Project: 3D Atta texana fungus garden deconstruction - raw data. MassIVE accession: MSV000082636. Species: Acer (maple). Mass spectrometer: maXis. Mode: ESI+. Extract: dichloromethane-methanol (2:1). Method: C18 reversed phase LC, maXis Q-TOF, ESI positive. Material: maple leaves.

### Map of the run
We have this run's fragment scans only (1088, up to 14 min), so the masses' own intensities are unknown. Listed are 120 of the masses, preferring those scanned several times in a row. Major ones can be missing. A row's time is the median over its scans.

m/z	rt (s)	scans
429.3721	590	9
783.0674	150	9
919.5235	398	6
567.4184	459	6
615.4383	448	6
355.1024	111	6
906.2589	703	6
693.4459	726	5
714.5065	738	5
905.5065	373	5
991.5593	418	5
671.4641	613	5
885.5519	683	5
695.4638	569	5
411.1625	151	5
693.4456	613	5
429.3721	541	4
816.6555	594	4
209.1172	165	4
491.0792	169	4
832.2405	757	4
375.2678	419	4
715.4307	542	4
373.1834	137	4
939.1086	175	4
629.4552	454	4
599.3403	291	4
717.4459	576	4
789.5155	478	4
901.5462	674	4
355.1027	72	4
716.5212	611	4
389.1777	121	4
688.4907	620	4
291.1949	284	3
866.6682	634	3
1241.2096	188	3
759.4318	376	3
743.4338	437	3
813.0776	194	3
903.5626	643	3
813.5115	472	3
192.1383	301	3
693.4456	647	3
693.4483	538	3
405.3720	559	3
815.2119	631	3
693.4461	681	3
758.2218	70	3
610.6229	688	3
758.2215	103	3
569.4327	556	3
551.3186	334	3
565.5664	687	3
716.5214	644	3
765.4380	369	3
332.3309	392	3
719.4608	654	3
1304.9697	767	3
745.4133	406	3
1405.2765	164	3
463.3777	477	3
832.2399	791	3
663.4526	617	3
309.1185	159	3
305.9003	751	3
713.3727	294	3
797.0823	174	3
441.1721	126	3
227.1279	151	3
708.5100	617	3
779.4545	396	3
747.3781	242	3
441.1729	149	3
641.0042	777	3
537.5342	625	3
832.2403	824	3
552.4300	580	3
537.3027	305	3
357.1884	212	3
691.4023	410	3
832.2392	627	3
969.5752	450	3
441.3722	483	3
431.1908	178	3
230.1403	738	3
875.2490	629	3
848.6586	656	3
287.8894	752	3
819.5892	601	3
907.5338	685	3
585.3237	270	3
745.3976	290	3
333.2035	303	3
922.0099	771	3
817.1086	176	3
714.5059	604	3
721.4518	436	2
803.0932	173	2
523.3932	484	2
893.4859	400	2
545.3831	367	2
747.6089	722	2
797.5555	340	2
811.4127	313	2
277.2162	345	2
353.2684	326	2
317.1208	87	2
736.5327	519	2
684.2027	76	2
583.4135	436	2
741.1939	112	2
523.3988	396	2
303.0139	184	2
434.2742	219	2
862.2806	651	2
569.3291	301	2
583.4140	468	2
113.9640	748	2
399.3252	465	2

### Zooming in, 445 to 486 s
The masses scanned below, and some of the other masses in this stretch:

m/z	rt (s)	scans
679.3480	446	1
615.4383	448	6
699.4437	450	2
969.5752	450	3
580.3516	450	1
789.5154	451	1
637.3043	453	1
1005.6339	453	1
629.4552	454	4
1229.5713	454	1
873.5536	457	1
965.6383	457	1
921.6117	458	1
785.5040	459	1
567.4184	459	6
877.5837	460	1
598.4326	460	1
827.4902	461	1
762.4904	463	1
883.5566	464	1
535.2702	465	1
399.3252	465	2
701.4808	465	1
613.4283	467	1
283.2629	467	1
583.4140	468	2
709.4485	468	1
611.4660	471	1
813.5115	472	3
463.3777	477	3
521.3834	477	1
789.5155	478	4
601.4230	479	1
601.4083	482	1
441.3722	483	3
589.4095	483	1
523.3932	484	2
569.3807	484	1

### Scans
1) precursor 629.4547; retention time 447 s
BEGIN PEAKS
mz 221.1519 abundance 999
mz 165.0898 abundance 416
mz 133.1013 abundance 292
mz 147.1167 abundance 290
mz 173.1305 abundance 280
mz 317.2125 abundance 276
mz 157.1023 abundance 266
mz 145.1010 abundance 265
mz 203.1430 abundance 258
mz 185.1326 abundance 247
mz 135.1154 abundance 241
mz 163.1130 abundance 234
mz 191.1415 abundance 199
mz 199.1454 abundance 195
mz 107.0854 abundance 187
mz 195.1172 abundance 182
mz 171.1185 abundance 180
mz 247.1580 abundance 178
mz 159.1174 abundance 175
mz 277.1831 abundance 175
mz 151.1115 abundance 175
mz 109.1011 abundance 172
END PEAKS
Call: Best ion formula, uncertain: C42H61O4+. This scan alone may not settle the call.

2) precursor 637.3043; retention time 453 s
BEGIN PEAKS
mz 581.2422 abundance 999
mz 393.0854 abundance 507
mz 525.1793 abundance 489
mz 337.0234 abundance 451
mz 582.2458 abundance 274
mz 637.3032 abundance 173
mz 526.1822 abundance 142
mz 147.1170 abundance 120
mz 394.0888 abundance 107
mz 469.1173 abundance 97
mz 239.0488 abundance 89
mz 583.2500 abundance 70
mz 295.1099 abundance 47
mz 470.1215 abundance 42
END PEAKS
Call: Best ion formula, uncertain: C33H51O8P2+. (p = 0.58).
Assigned peaks:
637.3032: C33H51O8P2+ (precursor)
581.2422: C29H43O8P2+ (loss of C4H8)
525.1793: C25H35O8P2+ (loss of C8H16)
469.1173: C21H27O8P2+ (loss of C12H24)
393.0854: C15H23O8P2+
337.0234: C11H15O8P2+
295.1099: C15H20O4P+
147.1170: C11H15+
Structure candidates for C33H50O8P2 [M+H]+, most likely first:
CC(C)(C)c1ccc(OP2(=O)OCC3(CO2)COP(=O)(Oc2ccc(C(C)(C)C)cc2C(C)(C)C)OC3)c(C(C)(C)C)c1: 0.47
other: 0.53

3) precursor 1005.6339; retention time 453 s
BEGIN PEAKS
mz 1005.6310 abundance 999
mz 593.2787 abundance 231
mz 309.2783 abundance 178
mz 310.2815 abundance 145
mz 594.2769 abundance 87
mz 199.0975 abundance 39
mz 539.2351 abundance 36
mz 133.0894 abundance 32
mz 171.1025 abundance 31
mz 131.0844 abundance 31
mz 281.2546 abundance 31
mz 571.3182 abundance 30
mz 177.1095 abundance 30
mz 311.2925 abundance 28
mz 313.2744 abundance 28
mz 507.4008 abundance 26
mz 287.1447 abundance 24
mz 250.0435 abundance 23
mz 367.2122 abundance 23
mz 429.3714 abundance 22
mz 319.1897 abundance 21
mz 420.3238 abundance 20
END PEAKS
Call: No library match. Formula: undetermined. Low-mass fragments fit 171.1025 C9H15O3+.

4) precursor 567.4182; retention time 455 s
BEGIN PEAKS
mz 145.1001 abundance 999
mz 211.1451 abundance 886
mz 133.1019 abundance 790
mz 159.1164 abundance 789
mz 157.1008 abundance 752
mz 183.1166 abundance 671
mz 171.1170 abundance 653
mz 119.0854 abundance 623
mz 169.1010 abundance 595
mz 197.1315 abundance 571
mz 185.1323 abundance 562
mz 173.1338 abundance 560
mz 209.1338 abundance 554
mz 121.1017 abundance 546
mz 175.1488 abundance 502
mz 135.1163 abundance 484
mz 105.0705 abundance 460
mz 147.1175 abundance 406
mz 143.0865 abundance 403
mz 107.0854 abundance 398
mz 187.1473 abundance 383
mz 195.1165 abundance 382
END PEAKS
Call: Composition C40H55O2+; not identified further. (p = 1.00). Likely class: Prenol lipids.
Assigned peaks:
209.1338: C16H17+
195.1165: C15H15+
185.1323: C14H17+
183.1166: C14H15+
175.1488: C13H19+
171.1170: C13H15+
169.1010: C13H13+
159.1164: C12H15+
157.1008: C12H13+
147.1175: C11H15+
143.0865: C11H11+
135.1163: C10H15+
133.1019: C10H13+
121.1017: C9H13+
119.0854: C9H11+
107.0854: C8H11+
105.0705: C8H9+

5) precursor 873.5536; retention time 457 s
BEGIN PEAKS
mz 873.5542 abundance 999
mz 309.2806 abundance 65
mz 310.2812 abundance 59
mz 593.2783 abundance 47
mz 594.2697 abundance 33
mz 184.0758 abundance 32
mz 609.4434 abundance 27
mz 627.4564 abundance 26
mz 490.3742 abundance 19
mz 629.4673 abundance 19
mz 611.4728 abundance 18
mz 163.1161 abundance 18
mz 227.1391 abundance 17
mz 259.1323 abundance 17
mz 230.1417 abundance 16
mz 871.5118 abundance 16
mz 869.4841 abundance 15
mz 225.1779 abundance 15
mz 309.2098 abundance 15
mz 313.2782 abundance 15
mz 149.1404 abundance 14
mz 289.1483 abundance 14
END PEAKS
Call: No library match. Formula: undetermined. Low-mass fragments fit 149.1404 C5H17N4O+.

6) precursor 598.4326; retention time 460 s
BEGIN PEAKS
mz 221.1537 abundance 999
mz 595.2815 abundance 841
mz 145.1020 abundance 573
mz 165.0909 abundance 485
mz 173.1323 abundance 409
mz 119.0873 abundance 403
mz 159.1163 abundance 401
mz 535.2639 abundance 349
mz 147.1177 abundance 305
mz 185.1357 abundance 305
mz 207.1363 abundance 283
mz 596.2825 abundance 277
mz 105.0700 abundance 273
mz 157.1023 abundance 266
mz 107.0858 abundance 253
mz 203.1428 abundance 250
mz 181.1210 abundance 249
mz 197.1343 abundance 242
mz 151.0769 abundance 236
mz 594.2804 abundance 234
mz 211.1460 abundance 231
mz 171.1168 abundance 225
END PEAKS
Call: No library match. Formula: undetermined. Low-mass fragments fit 173.1323 C13H17+, 171.1168 C13H15+, 159.1163 C12H15+, 147.1177 C11H15+, 145.1020 C11H13+, 107.0858 C8H11+, 105.0700 C8H9+.

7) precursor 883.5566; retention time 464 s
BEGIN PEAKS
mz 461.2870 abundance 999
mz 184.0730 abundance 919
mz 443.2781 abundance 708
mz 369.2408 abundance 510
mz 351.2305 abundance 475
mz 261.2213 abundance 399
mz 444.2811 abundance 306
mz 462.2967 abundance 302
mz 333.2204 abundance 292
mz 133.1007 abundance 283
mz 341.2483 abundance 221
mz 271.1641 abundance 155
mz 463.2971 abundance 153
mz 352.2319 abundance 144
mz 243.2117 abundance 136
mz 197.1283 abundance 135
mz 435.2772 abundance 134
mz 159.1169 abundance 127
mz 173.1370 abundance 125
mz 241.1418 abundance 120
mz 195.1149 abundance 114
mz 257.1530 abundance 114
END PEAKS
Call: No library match. Formula: undetermined. Low-mass fragments fit 159.1169 C12H15+, 133.1007 C10H13+.

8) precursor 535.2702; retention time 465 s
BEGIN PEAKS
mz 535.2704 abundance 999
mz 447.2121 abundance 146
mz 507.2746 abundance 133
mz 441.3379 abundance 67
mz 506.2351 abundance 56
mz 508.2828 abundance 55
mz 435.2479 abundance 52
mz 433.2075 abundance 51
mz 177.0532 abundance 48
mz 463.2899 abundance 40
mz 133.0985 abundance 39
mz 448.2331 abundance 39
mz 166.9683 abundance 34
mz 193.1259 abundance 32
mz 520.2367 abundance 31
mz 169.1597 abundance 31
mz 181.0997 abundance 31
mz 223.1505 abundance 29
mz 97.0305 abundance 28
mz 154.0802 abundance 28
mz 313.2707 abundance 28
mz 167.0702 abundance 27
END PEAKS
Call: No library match. Formula: undetermined. Low-mass fragments fit 169.1597 C11H21O+.

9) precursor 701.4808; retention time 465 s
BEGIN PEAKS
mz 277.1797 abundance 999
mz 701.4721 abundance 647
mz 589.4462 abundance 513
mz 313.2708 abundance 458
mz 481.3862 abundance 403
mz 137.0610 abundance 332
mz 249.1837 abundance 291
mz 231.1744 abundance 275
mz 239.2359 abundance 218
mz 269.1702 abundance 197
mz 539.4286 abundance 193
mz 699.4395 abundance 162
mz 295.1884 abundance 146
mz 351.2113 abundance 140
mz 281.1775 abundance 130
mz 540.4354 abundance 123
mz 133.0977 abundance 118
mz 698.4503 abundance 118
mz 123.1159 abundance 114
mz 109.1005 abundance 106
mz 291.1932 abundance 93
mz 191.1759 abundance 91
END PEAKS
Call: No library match. Formula: undetermined. Neutral losses: C6H10O5 to 539.4286. Low-mass fragments fit 109.1005 C8H13+.

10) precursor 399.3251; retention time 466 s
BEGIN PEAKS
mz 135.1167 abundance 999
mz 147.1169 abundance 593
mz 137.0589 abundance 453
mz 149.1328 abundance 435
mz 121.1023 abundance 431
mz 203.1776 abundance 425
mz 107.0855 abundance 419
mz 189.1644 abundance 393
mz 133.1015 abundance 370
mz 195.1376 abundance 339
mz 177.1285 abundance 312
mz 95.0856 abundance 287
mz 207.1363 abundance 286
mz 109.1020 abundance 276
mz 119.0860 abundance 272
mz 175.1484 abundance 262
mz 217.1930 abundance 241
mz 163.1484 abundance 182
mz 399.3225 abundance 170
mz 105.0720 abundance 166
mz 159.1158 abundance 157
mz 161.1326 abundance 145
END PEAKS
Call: Best ion formula, uncertain: C27H43O2+. (p = 0.82).
Assigned peaks:
399.3225: C27H43O2+ (precursor)
195.1376: C12H19O2+
189.1644: C14H21+
177.1285: C12H17O+
175.1484: C13H19+
163.1484: C12H19+
161.1326: C12H17+
149.1328: C11H17+
147.1169: C11H15+
137.0589: C8H9O2+
135.1167: C10H15+
133.1015: C10H13+
121.1023: C9H13+
119.0860: C9H11+
109.1020: C8H13+
107.0855: C8H11+
95.0856: C7H11+

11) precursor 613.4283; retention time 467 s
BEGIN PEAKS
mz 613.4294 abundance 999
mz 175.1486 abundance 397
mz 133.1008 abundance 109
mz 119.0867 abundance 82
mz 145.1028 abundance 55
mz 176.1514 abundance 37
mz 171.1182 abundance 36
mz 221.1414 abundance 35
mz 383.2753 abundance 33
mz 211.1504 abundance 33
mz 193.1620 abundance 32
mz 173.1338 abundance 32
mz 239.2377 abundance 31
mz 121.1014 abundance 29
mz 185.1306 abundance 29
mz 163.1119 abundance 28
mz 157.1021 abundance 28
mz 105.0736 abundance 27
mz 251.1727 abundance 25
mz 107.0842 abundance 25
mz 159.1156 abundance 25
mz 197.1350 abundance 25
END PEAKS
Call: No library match. Formula: undetermined. Low-mass fragments fit 163.1119 C11H15O+, 157.1021 C12H13+, 133.1008 C10H13+, 121.1014 C9H13+.

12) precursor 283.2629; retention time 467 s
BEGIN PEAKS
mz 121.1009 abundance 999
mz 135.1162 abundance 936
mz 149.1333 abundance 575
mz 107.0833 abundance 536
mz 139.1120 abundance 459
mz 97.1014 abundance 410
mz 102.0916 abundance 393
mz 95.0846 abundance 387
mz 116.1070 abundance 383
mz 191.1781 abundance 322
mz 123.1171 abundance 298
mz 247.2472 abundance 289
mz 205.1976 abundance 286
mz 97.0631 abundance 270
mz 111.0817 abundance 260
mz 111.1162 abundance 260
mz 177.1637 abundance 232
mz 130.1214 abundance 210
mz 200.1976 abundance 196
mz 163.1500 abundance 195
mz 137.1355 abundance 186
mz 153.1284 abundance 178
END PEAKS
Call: Composition C18H35O2+; not identified further. This scan alone may not settle the call. Some main peaks are unassigned, so the spectrum may be mixed.

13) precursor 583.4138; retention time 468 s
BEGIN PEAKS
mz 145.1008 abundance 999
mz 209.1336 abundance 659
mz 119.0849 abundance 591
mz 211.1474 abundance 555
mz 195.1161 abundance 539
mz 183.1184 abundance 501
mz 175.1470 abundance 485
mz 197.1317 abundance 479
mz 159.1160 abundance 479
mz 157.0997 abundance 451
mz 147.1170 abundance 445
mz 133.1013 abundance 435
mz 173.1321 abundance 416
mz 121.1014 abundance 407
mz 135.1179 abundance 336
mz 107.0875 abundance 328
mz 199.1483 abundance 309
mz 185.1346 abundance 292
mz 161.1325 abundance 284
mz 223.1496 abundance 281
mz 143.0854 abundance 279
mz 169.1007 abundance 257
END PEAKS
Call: Best ion formula, uncertain: C40H55O3+. (p = 0.57).
Assigned peaks:
223.1496: C17H19+
211.1474: C16H19+
209.1336: C16H17+
199.1483: C15H19+
197.1317: C15H17+
195.1161: C15H15+
173.1321: C13H17+
169.1007: C13H13+
161.1325: C12H17+
147.1170: C11H15+
145.1008: C11H13+
143.0854: C11H11+
135.1179: C10H15+
133.1013: C10H13+
121.1014: C9H13+
119.0849: C9H11+

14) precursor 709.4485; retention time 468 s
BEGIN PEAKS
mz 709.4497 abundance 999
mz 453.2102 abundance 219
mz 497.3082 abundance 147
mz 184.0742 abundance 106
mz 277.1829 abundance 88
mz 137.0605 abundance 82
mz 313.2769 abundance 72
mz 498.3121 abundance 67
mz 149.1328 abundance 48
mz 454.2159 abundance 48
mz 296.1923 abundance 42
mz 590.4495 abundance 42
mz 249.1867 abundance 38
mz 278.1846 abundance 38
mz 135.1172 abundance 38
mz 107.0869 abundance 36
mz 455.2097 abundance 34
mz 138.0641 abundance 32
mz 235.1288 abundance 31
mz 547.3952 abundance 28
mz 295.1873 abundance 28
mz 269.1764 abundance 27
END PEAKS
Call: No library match. Formula: undetermined. Neutral losses: C6H10O5 to 547.3952. Low-mass fragments fit 149.1328 C11H17+, 137.0605 C8H9O2+, 135.1172 C10H15+.

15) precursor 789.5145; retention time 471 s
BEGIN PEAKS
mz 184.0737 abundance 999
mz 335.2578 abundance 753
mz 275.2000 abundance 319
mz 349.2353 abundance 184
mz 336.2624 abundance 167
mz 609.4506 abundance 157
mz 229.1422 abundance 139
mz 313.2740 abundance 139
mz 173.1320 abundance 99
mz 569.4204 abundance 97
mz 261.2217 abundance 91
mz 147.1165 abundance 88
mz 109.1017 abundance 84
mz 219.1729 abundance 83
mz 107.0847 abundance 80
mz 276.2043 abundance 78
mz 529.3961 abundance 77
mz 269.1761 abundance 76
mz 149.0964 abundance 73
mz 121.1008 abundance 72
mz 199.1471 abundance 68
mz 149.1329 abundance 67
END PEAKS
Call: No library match. Formula: undetermined. Neutral losses: C6H12O6 to 609.4506. Low-mass fragments fit 173.1320 C13H17+, 149.1329 C11H17+, 149.0964 C10H13O+, 147.1165 C11H15+, 121.1008 C9H13+, 109.1017 C8H13+.

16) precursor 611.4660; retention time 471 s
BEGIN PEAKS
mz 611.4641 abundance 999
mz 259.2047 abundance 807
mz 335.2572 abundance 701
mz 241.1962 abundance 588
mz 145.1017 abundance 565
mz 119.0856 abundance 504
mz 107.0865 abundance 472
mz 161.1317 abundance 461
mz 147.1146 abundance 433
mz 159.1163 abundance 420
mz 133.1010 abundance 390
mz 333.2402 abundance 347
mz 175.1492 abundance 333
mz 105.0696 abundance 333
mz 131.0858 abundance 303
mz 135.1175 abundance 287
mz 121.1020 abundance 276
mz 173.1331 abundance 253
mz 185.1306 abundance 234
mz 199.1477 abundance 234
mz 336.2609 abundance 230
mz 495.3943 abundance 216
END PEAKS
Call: Ion C39H63O5+, likely [M+H]+ of C39H62O5; structure open. (p = 0.82).
Assigned peaks:
611.4641: C39H63O5+ (precursor)
335.2572: C21H35O3+
259.2047: C18H27O+
241.1962: C18H25+
199.1477: C15H19+
175.1492: C13H19+
173.1331: C13H17+
159.1163: C12H15+
145.1017: C11H13+
135.1175: C10H15+
133.1010: C10H13+
131.0858: C10H11+
121.1020: C9H13+
119.0856: C9H11+
107.0865: C8H11+
105.0696: C8H9+

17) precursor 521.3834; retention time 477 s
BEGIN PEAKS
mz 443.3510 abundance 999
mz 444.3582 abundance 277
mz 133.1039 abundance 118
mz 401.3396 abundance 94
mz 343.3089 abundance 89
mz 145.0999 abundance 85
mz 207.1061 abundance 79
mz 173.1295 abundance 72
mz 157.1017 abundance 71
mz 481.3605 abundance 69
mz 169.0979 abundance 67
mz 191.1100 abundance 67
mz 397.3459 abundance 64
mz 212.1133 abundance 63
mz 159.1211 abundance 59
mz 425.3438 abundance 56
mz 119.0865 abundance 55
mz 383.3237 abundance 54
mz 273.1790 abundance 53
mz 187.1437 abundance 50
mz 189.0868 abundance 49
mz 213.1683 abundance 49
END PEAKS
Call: Ion C31H53O6+, likely [M+H]+ of C31H52O6; structure open. (p = 0.78).
Assigned peaks:
444.3582: C29H48O3+•
443.3510: C29H47O3+ (loss of C2H6O3)
425.3438: C29H45O2+
397.3459: C28H45O+ (loss of C3H8O5)
157.1017: C12H13+
119.0865: C9H11+

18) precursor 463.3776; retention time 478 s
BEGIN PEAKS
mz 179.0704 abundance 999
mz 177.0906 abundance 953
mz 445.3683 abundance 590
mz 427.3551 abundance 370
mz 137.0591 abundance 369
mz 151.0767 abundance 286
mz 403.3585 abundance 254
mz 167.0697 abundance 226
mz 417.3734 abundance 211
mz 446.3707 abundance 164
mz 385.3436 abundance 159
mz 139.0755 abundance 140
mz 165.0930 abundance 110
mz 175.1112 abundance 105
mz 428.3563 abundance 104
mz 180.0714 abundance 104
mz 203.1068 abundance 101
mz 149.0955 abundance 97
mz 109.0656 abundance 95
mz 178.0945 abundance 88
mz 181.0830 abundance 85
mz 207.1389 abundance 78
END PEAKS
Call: Ion C29H51O4+, likely [M+H]+ of C29H50O4; structure open. (p = 0.76).
Assigned peaks:
445.3683: C29H49O3+ (loss of H2O)
417.3734: C28H49O2+ (loss of CH2O2)
403.3585: C27H47O2+ (loss of C2H4O2)
207.1389: C13H19O2+
203.1068: C13H15O2+
179.0704: C10H11O3+
177.0906: C11H13O2+
175.1112: C12H15O+
167.0697: C9H11O3+
149.0955: C10H13O+
139.0755: C8H11O2+
137.0591: C8H9O2+
109.0656: C7H9O+
Structure candidates for C29H50O4 [M+H]+, most likely first:
Alpha-Tocospiro A, CC(=O)C1(O)C(C)=C(C)C(=O)C12CCC(C)(CCCC(C)CCCC(C)CCCC(C)C)O2: 0.06
CC(=O)C12OC(C)(CCCC(C)CCCC(C)CCCC(C)C)CCC1(O)C(=O)C(C)=C2C: 0.04
CC1=C2CCC(C)(CCCC(C)CCCC(C)CCCC(C)C)OC23OC3(C)C(C)(O)C1=O: 0.04
CC1=C(C)C(=O)C2(CCC(C)(O)CCCC(C)CCCC(C)CCCC(C)C)OC2(C)C1=O: 0.03
other: 0.83

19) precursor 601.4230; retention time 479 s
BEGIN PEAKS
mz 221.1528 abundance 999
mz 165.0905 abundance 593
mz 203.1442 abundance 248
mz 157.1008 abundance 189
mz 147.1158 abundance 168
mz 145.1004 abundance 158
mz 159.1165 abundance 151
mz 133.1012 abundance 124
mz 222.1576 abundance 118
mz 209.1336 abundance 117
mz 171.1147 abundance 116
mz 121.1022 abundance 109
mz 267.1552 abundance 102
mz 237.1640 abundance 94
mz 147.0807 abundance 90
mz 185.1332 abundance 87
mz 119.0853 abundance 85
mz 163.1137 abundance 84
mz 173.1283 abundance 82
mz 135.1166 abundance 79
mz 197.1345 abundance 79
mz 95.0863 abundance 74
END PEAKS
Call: Composition C40H57O4+; not identified further. (p = 0.99). Likely class: Prenol lipids.
Assigned peaks:
237.1640: C18H21+
221.1528: C14H21O2+
209.1336: C16H17+
203.1442: C14H19O+
185.1332: C14H17+
165.0905: C10H13O2+
159.1165: C12H15+
157.1008: C12H13+
147.0807: C10H11O+
145.1004: C11H13+
135.1166: C10H15+
133.1012: C10H13+
121.1022: C9H13+
119.0853: C9H11+
95.0863: C7H11+

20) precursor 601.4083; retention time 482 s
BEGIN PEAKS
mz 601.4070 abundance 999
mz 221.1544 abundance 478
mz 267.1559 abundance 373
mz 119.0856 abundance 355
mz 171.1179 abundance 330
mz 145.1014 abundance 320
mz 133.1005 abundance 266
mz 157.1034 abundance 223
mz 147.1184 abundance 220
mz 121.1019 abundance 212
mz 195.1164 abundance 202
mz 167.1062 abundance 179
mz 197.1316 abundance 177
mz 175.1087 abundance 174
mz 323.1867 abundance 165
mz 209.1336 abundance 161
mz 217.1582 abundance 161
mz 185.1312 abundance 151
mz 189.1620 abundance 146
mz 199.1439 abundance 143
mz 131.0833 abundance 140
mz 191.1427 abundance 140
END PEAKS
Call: Best ion formula, uncertain: C36H57O7+.

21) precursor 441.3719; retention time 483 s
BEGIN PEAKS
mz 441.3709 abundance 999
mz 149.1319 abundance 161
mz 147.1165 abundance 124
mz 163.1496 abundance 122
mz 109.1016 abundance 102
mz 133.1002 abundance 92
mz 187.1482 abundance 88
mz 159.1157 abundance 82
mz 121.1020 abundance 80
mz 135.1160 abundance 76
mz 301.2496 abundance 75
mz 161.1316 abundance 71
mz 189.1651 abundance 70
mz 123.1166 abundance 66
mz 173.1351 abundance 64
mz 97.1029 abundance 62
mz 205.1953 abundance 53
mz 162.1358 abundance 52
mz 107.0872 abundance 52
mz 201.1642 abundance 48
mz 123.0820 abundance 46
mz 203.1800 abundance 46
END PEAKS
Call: Composition C30H49O2+; not identified further.

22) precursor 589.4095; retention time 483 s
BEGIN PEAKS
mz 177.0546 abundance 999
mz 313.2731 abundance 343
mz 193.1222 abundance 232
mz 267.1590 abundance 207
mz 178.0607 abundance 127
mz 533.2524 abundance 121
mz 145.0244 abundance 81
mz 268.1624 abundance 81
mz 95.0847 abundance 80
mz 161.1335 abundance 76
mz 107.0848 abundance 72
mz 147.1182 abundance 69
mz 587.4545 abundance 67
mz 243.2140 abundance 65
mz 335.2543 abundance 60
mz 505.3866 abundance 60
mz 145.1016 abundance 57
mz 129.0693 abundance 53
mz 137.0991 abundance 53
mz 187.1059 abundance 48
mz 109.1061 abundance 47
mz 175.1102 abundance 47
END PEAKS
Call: Best ion formula, uncertain: C35H57O7+. (p = 0.83).
Assigned peaks:
313.2731: C19H37O3+
267.1590: C15H23O4+
193.1222: C12H17O2+
177.0546: C10H9O3+
161.1335: C12H17+
145.1016: C11H13+
129.0693: C10H9+
107.0848: C8H11+
95.0847: C7H11+

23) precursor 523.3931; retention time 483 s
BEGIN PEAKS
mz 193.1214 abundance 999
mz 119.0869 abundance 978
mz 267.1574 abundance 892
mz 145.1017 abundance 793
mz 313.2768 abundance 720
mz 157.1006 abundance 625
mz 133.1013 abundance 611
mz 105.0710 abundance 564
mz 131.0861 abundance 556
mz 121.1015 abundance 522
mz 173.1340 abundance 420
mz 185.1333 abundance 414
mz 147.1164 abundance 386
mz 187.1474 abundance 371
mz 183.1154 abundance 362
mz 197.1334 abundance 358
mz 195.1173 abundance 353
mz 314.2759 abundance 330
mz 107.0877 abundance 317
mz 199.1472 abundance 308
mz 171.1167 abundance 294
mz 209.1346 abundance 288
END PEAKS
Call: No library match. Formula: undetermined. Low-mass fragments fit 171.1167 C13H15+, 157.1006 C12H13+, 147.1164 C11H15+, 145.1017 C11H13+, 133.1013 C10H13+, 131.0861 C10H11+, 121.1015 C9H13+.

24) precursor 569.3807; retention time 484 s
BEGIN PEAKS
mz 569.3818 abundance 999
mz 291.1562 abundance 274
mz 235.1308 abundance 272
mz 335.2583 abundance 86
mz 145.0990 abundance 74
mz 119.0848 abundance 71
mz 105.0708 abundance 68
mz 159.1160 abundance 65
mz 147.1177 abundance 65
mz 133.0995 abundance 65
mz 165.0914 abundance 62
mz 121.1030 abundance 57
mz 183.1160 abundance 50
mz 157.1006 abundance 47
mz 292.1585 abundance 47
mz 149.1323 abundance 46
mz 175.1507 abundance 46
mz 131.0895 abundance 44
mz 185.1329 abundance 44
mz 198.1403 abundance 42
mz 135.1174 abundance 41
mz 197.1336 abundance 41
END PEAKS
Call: Ion C33H54NaO6+, likely [M+Na]+ of C33H54O6; structure open. (p = 0.94).
Assigned peaks:
569.3818: C33H54NaO6+ (precursor)
335.2583: C21H35O3+
291.1562: C15H24NaO4+
235.1308: C12H20NaO3+
198.1403: C15H18+•
197.1336: C15H17+
185.1329: C14H17+
165.0914: C10H13O2+
159.1160: C12H15+
157.1006: C12H13+
149.1323: C11H17+
147.1177: C11H15+
135.1174: C10H15+
119.0848: C9H11+
105.0708: C8H9+

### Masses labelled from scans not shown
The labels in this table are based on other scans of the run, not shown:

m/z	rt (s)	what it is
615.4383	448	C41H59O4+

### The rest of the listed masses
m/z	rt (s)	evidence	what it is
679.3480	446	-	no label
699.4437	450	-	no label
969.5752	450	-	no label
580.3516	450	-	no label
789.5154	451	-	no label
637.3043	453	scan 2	tentatively C33H51O8P2+
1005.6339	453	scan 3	no label
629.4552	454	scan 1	tentatively C42H61O4+
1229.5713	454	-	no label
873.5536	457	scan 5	no label
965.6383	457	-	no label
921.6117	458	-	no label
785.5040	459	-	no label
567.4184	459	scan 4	C40H55O2+
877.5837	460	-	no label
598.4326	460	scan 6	no label
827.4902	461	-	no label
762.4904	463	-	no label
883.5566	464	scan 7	no label
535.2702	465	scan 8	no label
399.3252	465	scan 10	tentatively C27H43O2+
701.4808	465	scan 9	no label
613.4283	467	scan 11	no label
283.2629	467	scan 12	probably C18H35O2+ (the spectrum may be mixed)
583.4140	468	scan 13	tentatively C40H55O3+
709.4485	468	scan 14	no label
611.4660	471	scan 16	probably C39H62O5 [M+H]+
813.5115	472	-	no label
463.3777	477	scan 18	probably C29H50O4 [M+H]+
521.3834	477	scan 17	probably C31H52O6 [M+H]+
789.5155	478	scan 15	no label
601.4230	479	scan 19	C40H57O4+
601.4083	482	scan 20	tentatively C36H57O7+
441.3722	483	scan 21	probably C30H49O2+
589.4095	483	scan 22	tentatively C35H57O7+
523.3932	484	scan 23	no label
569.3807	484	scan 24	probably C33H54O6 [M+Na]+